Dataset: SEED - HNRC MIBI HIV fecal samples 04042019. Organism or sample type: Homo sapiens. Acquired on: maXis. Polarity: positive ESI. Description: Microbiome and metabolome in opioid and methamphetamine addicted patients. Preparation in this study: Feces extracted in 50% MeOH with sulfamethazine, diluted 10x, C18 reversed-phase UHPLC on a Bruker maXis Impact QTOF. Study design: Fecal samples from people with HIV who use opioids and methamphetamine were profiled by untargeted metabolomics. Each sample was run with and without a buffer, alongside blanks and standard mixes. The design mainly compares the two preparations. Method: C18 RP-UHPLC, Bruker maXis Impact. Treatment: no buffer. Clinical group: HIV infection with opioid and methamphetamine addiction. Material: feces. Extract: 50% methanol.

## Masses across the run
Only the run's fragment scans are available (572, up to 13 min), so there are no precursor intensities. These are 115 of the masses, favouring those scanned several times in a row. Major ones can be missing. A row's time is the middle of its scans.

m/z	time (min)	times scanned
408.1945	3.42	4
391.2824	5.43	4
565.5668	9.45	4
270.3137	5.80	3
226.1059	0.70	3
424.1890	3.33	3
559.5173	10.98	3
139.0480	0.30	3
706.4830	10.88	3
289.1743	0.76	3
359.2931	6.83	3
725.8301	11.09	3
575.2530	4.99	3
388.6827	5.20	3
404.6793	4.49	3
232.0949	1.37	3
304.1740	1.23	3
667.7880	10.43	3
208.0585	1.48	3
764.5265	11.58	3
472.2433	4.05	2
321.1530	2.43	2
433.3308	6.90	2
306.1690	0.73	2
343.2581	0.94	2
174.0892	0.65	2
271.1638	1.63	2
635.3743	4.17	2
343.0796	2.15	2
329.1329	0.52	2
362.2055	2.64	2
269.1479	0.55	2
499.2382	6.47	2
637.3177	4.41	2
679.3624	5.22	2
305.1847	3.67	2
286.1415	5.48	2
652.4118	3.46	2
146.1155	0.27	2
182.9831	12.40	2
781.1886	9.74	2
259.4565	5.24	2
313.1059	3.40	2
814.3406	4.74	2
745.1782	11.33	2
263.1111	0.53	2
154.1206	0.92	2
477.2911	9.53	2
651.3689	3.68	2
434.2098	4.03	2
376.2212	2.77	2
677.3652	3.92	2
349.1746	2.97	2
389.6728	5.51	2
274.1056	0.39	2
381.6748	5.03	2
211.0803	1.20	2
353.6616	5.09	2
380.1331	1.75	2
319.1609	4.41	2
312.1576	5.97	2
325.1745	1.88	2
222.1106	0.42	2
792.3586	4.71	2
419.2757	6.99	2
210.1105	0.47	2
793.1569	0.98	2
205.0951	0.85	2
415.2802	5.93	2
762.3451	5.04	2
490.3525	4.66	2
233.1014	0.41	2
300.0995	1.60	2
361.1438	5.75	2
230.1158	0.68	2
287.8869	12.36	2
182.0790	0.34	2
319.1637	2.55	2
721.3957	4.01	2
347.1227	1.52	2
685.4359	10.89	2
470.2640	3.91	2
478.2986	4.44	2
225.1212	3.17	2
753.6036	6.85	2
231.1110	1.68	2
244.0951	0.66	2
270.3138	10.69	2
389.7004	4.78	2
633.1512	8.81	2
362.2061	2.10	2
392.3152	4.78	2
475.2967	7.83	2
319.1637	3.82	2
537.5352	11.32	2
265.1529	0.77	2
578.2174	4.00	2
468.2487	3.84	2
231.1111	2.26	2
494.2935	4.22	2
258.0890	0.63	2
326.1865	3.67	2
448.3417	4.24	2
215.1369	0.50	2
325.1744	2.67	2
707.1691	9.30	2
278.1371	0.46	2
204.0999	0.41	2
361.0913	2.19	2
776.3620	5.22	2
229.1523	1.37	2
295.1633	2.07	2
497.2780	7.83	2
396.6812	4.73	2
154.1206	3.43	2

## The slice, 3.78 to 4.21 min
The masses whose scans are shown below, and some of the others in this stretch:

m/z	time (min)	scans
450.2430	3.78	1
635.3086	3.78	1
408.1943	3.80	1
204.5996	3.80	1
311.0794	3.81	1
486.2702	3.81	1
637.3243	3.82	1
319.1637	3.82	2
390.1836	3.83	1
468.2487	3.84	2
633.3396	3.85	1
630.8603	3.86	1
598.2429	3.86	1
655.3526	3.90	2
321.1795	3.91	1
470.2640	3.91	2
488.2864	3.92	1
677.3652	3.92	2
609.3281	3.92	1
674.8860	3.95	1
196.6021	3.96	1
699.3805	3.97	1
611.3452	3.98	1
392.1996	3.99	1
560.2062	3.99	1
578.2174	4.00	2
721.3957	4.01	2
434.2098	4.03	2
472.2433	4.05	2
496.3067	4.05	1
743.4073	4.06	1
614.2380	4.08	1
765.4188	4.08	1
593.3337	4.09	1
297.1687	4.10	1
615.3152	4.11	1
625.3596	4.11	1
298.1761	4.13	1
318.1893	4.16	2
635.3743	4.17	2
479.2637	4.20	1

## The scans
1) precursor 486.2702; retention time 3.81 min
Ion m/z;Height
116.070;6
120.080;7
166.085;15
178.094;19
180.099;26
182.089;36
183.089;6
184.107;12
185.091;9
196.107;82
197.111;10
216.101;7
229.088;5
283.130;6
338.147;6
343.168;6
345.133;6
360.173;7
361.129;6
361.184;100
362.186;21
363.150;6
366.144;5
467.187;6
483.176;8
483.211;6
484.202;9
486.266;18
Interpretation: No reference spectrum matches. No confident formula. By mass alone: 120.080 C8H10N+, 116.070 C5H10NO2+.

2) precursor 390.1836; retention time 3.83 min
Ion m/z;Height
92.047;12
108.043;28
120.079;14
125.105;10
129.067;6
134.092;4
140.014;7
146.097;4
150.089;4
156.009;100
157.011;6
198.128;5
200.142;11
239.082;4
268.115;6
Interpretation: Ion formula probably C20H28N3O3S+. Class: Benzene and substituted derivatives.
Peak assignments: 92.047 = C6H6N+ | 108.043 = C6H6NO+ | 120.079 = C8H10N+ | 125.105 = C7H13N2+ | 150.089 = C9H12NO+ | 156.009 = C6H6NO2S+ | 198.128 = C11H20NS+ | 200.142 = C14H18N+ | 239.082 = C11H15N2O2S+ | 268.115 = C17H18NS+
Possible structures for C20H27N3O3S [M+H]+ (probability): 0.12 CC(C)CN(CC(=O)C(N)Cc1ccccc1)S(=O)(=O)c1ccc(N)cc1 (in silico) | 0.88 other

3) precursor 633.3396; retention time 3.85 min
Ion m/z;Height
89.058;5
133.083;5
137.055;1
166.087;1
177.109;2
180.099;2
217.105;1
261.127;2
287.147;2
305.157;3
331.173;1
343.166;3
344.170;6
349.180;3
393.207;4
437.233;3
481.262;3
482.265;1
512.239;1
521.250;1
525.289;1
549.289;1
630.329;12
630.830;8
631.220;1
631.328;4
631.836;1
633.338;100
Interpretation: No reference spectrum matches. No confident formula. By mass alone: 89.058 C4H9O2+.

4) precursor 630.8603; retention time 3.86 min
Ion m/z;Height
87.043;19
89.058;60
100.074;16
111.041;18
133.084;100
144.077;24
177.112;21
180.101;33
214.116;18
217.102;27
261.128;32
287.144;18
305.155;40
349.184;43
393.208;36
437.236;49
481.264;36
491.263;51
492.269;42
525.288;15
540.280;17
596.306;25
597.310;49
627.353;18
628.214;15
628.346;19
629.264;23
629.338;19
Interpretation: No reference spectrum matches. No confident formula. By mass alone: 89.058 C4H9O2+, 87.043 C4H7O2+.

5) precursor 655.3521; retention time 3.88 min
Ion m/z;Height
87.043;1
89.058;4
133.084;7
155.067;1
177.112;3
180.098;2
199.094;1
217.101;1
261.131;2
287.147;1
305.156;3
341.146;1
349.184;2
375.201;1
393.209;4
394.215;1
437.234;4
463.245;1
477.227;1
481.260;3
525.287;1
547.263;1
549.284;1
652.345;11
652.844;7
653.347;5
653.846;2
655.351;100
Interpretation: Ion formula probably C30H55O15+. This scan alone may not settle the call.
Peak assignments: 87.043 = C4H7O2+ | 89.058 = C4H9O2+ | 133.084 = C6H13O3+ | 177.112 = C8H17O4+ | 199.094 = C10H15O4+ | 261.131 = C12H21O6+ | 287.147 = C14H23O6+ | 305.156 = C14H25O7+ | 349.184 = C16H29O8+ | 393.209 = C18H33O9+ | 437.234 = C20H37O10+ | 477.227 = C22H37O11+ | 481.260 = C22H41O11+ | 525.287 = C24H45O12+ | 549.284 = C26H45O12+ | 655.351 = C30H55O15+ (precursor)

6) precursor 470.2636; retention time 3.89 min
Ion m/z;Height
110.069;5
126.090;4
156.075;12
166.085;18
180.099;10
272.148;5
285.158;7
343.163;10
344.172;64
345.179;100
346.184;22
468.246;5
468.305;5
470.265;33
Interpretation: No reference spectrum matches. Candidate ion formulas, none certain: C26H36N3O5+, score 0.14.

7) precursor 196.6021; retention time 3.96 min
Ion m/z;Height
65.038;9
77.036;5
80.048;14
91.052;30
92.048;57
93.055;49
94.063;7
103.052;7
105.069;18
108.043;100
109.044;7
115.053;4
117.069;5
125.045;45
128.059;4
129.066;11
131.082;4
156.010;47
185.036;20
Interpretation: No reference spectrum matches. No confident formula.

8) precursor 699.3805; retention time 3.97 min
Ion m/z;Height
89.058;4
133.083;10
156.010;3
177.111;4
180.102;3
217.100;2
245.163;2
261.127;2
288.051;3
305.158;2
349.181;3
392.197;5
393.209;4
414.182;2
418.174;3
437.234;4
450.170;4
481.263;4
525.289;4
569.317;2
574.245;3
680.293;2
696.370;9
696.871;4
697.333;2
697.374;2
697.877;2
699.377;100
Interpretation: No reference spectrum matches. No confident formula. By mass alone: 89.058 C4H9O2+.

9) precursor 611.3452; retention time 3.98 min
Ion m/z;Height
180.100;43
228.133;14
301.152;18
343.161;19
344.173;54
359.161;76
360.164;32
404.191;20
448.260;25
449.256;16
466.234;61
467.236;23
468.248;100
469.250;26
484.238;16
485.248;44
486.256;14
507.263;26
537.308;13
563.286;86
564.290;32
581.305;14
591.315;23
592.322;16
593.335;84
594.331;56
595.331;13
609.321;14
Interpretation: C33H47N4O7+; most likely C33H46N4O7 as [M+H]+. No structure assigned. Class: Tetrapyrroles and derivatives. This scan alone may not settle the call.
Peak assignments: 180.100 = C10H14NO2+ | 301.152 = C17H21N2O3+ | 343.161 = C19H23N2O4+ | 344.173 = C22H22N3O+ | 359.161 = C24H23O3+ | 404.191 = C24H26N3O3+ | 448.260 = C32H34NO+ | 466.234 = C31H32NO3+ | 484.238 = C26H34N3O6+ | 485.248 = C28H37O7+
Possible structures for C33H46N4O7 [M+H]+ (probability): 0.06 CCC1C(C=C2NC(Cc3[nH]c(CC4NC(=O)C(C(C)O)=C4C)c(C)c3CCC(=O)O)=C(CCC(=O)O)C2C)NC(=O)C1C | 0.04 CC=C1C(O)NC(Cc2[nH]c(C=c3[nH]c(=C(O)C4NC(=O)C(C)C4CC)c(C)c3CCC(=O)O)c(CCC(=O)O)c2C)C1C | 0.90 other

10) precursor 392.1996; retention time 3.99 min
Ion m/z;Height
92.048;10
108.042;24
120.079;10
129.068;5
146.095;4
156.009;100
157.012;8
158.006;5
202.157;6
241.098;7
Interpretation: C20H30N3O3S+; most likely C20H29N3O3S as [M+H]+. No structure assigned. Class: Benzene and substituted derivatives.
Peak assignments: 92.048 = C6H6N+ | 108.042 = C6H6NO+ | 120.079 = C8H10N+ | 129.068 = C10H9+ | 146.095 = C10H12N+ | 156.009 = C6H6NO2S+ | 202.157 = C14H20N+ | 241.098 = C11H17N2O2S+
Possible structures for C20H29N3O3S [M+H]+ (probability): 0.56 CC(C)CN(CC(O)C(N)Cc1ccccc1)S(=O)(=O)c1ccc(N)cc1 | 0.44 other

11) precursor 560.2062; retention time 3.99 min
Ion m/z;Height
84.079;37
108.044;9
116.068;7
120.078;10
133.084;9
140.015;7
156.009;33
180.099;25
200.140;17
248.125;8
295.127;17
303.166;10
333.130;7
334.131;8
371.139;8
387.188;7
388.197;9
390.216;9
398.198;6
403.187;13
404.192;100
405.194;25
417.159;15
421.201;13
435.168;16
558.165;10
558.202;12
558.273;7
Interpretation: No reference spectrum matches. No confident formula. By mass alone: 108.044 C6H6NO+, 84.079 C5H10N+.

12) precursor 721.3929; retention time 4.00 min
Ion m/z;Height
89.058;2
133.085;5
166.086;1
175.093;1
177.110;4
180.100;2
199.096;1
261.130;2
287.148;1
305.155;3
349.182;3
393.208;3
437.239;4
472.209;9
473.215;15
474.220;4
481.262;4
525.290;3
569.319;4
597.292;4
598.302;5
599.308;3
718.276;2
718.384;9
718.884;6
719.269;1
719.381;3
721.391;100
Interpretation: Ion formula probably C43H53N4O6+. This scan alone may not settle the call.
Peak assignments: 180.100 = C10H14NO2+ | 287.148 = C15H19N4O2+ | 349.182 = C17H25N4O4+ | 393.208 = C19H29N4O5+ | 437.239 = C26H33N2O4+ | 721.391 = C43H53N4O6+ (precursor)

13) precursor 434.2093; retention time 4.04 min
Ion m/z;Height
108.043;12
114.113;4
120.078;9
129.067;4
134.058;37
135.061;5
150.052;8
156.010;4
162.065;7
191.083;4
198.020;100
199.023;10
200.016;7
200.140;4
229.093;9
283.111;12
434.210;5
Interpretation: [M+H]+ of C22H31N3O4S, probably CC(=O)Nc1ccc(S(=O)(=O)N(CC(C)C)CC(O)C(N)Cc2ccccc2)cc1. Class: Benzene and substituted derivatives.
Peak assignments: 108.043 = C6H6NO+ | 120.078 = C8H10N+ from *C(N)Cc1ccccc1 | 134.058 = C8H8NO+ from *c1ccc(NC(C)=O)cc1 | 150.052 = C8H8NO2+ | 156.010 = C6H6NO2S+ | 162.065 = C8H8N3O+ | 198.020 = C8H8NO3S+ from *S(=O)(=O)c1ccc(NC(C)=O)cc1 | 200.016 = C11H6NOS+ | 200.140 = C14H18N+ | 229.093 = C13H13N2O2+ | 434.210 = C22H32N3O4S+ (precursor)
Possible structures for C22H31N3O4S [M+H]+ (probability): 0.76 CC(=O)Nc1ccc(S(=O)(=O)N(CC(C)C)CC(O)C(N)Cc2ccccc2)cc1 | 0.24 other

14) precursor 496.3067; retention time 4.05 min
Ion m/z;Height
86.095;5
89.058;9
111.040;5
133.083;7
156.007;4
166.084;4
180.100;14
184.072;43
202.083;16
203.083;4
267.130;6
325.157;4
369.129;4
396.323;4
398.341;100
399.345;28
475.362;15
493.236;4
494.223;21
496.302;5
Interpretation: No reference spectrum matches. No confident formula. By mass alone: 89.058 C4H9O2+, 86.095 C5H12N+.

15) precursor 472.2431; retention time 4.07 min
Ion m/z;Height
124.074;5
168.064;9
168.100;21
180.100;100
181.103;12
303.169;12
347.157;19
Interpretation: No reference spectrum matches. Candidate ion formulas, none certain: C25H34N3O6+, score 0.11.

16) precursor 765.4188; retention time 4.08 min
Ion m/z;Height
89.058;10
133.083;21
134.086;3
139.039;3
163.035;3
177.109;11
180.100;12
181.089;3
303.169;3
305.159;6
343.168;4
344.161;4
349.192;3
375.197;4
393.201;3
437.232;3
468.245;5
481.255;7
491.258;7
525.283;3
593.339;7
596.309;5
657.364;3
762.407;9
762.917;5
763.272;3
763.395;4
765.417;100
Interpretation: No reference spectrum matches. No confident formula. By mass alone: 89.058 C4H9O2+.

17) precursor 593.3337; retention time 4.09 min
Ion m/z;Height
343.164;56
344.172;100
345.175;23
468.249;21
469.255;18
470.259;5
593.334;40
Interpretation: C33H45N4O6+; most likely C33H44N4O6 as [M+H]+. No structure assigned. Class: Tetrapyrroles and derivatives.
Peak assignments: 344.172 = C22H22N3O+ | 468.249 = C31H34NO3+ | 469.255 = C28H37O6+ | 593.334 = C33H45N4O6+ (precursor)
Possible structures for C33H44N4O6 [M+H]+ (probability): 0.16 CCC1=C(C)C(Cc2[nH]c(C=C3N=C(CC4NC(=O)C(C)C4CC)C(C)=C3CCC(=O)O)c(CCC(=O)O)c2C)NC1=O (in silico) | 0.84 other

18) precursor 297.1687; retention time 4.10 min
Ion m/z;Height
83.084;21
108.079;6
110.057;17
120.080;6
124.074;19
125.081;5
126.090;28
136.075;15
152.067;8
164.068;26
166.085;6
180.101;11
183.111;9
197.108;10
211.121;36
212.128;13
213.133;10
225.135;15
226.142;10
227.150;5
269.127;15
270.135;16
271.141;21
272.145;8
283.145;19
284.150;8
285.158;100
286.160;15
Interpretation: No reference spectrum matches. No confident formula. By mass alone: 120.080 C8H10N+, 83.084 C6H11+.

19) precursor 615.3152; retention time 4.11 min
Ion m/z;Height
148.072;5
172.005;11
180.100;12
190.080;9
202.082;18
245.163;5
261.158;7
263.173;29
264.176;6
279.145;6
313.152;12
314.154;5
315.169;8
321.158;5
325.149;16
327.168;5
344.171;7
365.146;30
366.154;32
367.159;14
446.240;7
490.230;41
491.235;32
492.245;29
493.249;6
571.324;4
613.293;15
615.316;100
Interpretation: Appears at about the same time as scan 17, and together they fit one molecule, C33H44N4O6, as [M+H]+ there and [M+Na]+ here. Without that clue: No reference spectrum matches. No confident formula. Neutral losses: CO2 to 571.324.

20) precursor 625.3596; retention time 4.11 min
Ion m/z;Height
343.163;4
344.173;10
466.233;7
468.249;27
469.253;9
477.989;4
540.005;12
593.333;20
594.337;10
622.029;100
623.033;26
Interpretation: Ion formula C34H49N4O7+; adduct and structure open. This scan alone may not settle the call. Much of the strong signal is not assigned to this ion.

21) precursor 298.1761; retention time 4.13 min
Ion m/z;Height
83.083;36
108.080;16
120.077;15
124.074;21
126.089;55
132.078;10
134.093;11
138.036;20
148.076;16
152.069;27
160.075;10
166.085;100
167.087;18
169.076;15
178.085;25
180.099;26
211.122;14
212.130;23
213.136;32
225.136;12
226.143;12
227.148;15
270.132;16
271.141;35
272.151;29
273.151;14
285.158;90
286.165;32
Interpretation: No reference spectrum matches. No confident formula. By mass alone: 108.080 C7H10N+.

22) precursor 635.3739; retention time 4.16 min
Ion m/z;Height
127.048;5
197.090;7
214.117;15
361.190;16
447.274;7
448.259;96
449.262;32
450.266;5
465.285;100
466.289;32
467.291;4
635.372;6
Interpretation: [M+H]+ of C35H50N6O3S, probably CC(C)c1nc(CN(C)C(=O)NC(CCN2CCOCC2)C(=O)NC(CCC(N)Cc2ccccc2)Cc2ccccc2)cs1. Class: Carboxylic acids and derivatives.
Peak assignments: 127.048 = C5H7N2O2+ | 197.090 = C9H13N2O3+ | 214.117 = C9H16N3O3+ | 635.372 = C35H51N6O3S+ (precursor)
Possible structures for C35H50N6O3S [M+H]+ (probability): 0.77 CC(C)c1nc(CN(C)C(=O)NC(CCN2CCOCC2)C(=O)NC(CCC(N)Cc2ccccc2)Cc2ccccc2)cs1 | 0.23 other

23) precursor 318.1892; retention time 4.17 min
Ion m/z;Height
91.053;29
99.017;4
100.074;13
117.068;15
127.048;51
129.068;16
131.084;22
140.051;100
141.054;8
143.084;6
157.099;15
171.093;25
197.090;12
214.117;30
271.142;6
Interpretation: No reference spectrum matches. No confident formula. By mass alone: 157.099 C12H13+, 131.084 C10H11+.

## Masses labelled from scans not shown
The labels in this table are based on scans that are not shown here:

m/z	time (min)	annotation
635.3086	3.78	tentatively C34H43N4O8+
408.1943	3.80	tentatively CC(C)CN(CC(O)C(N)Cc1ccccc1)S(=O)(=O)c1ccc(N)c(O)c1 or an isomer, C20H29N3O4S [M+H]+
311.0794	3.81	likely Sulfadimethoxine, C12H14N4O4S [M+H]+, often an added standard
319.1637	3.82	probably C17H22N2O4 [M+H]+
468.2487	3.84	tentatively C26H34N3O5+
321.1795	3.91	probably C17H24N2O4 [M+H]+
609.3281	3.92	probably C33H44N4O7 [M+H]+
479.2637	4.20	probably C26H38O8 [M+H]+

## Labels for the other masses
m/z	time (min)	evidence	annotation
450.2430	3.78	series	probably a PEG-type polymer or detergent, in a series 44.026 Da apart in neutral mass
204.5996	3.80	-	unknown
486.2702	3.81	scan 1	unknown
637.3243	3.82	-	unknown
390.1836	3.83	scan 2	tentatively C20H28N3O3S+
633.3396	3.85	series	probably a PEG-type polymer or detergent, in a series 44.026 Da apart in neutral mass
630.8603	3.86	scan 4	unknown
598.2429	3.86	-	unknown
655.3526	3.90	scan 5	tentatively C30H55O15+, in a PEG-type series, so probably a contaminant
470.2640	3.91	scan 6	unknown
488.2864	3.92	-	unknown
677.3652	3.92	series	probably a PEG-type polymer or detergent, in a series 44.026 Da apart in neutral mass
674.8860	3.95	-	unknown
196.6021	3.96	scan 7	unknown
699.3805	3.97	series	probably a PEG-type polymer or detergent, in a series 44.026 Da apart in neutral mass
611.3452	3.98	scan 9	probably C33H46N4O7 [M+H]+
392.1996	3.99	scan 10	probably C20H29N3O3S [M+H]+
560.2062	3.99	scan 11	unknown
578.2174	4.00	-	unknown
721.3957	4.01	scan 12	tentatively C43H53N4O6+
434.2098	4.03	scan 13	likely CC(=O)Nc1ccc(S(=O)(=O)N(CC(C)C)CC(O)C(N)Cc2ccccc2)cc1, C22H31N3O4S [M+H]+
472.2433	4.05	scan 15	unknown
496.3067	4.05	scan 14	unknown
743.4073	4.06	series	probably a PEG-type polymer or detergent, in a series 44.026 Da apart in neutral mass
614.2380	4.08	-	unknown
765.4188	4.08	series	probably a PEG-type polymer or detergent, in a series 44.026 Da apart in neutral mass
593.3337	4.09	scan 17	probably C33H44N4O6 [M+H]+
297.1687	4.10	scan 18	unknown
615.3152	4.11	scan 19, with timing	probably [M+Na]+ of the molecule that gives 593.3337 (C33H44N4O6)
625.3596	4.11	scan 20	probably C34H49N4O7+ (the spectrum may be mixed)
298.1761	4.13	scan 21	unknown
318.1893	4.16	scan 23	unknown
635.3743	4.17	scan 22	likely CC(C)c1nc(CN(C)C(=O)NC(CCN2CCOCC2)C(=O)NC(CCC(N)Cc2ccccc2)Cc2ccccc2)cs1, C35H50N6O3S [M+H]+

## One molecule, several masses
- At 4.09 min, 2 masses probably come from one molecule, C33H44N4O6: 593.3337 [M+H]+ and 615.3152 [M+Na]+.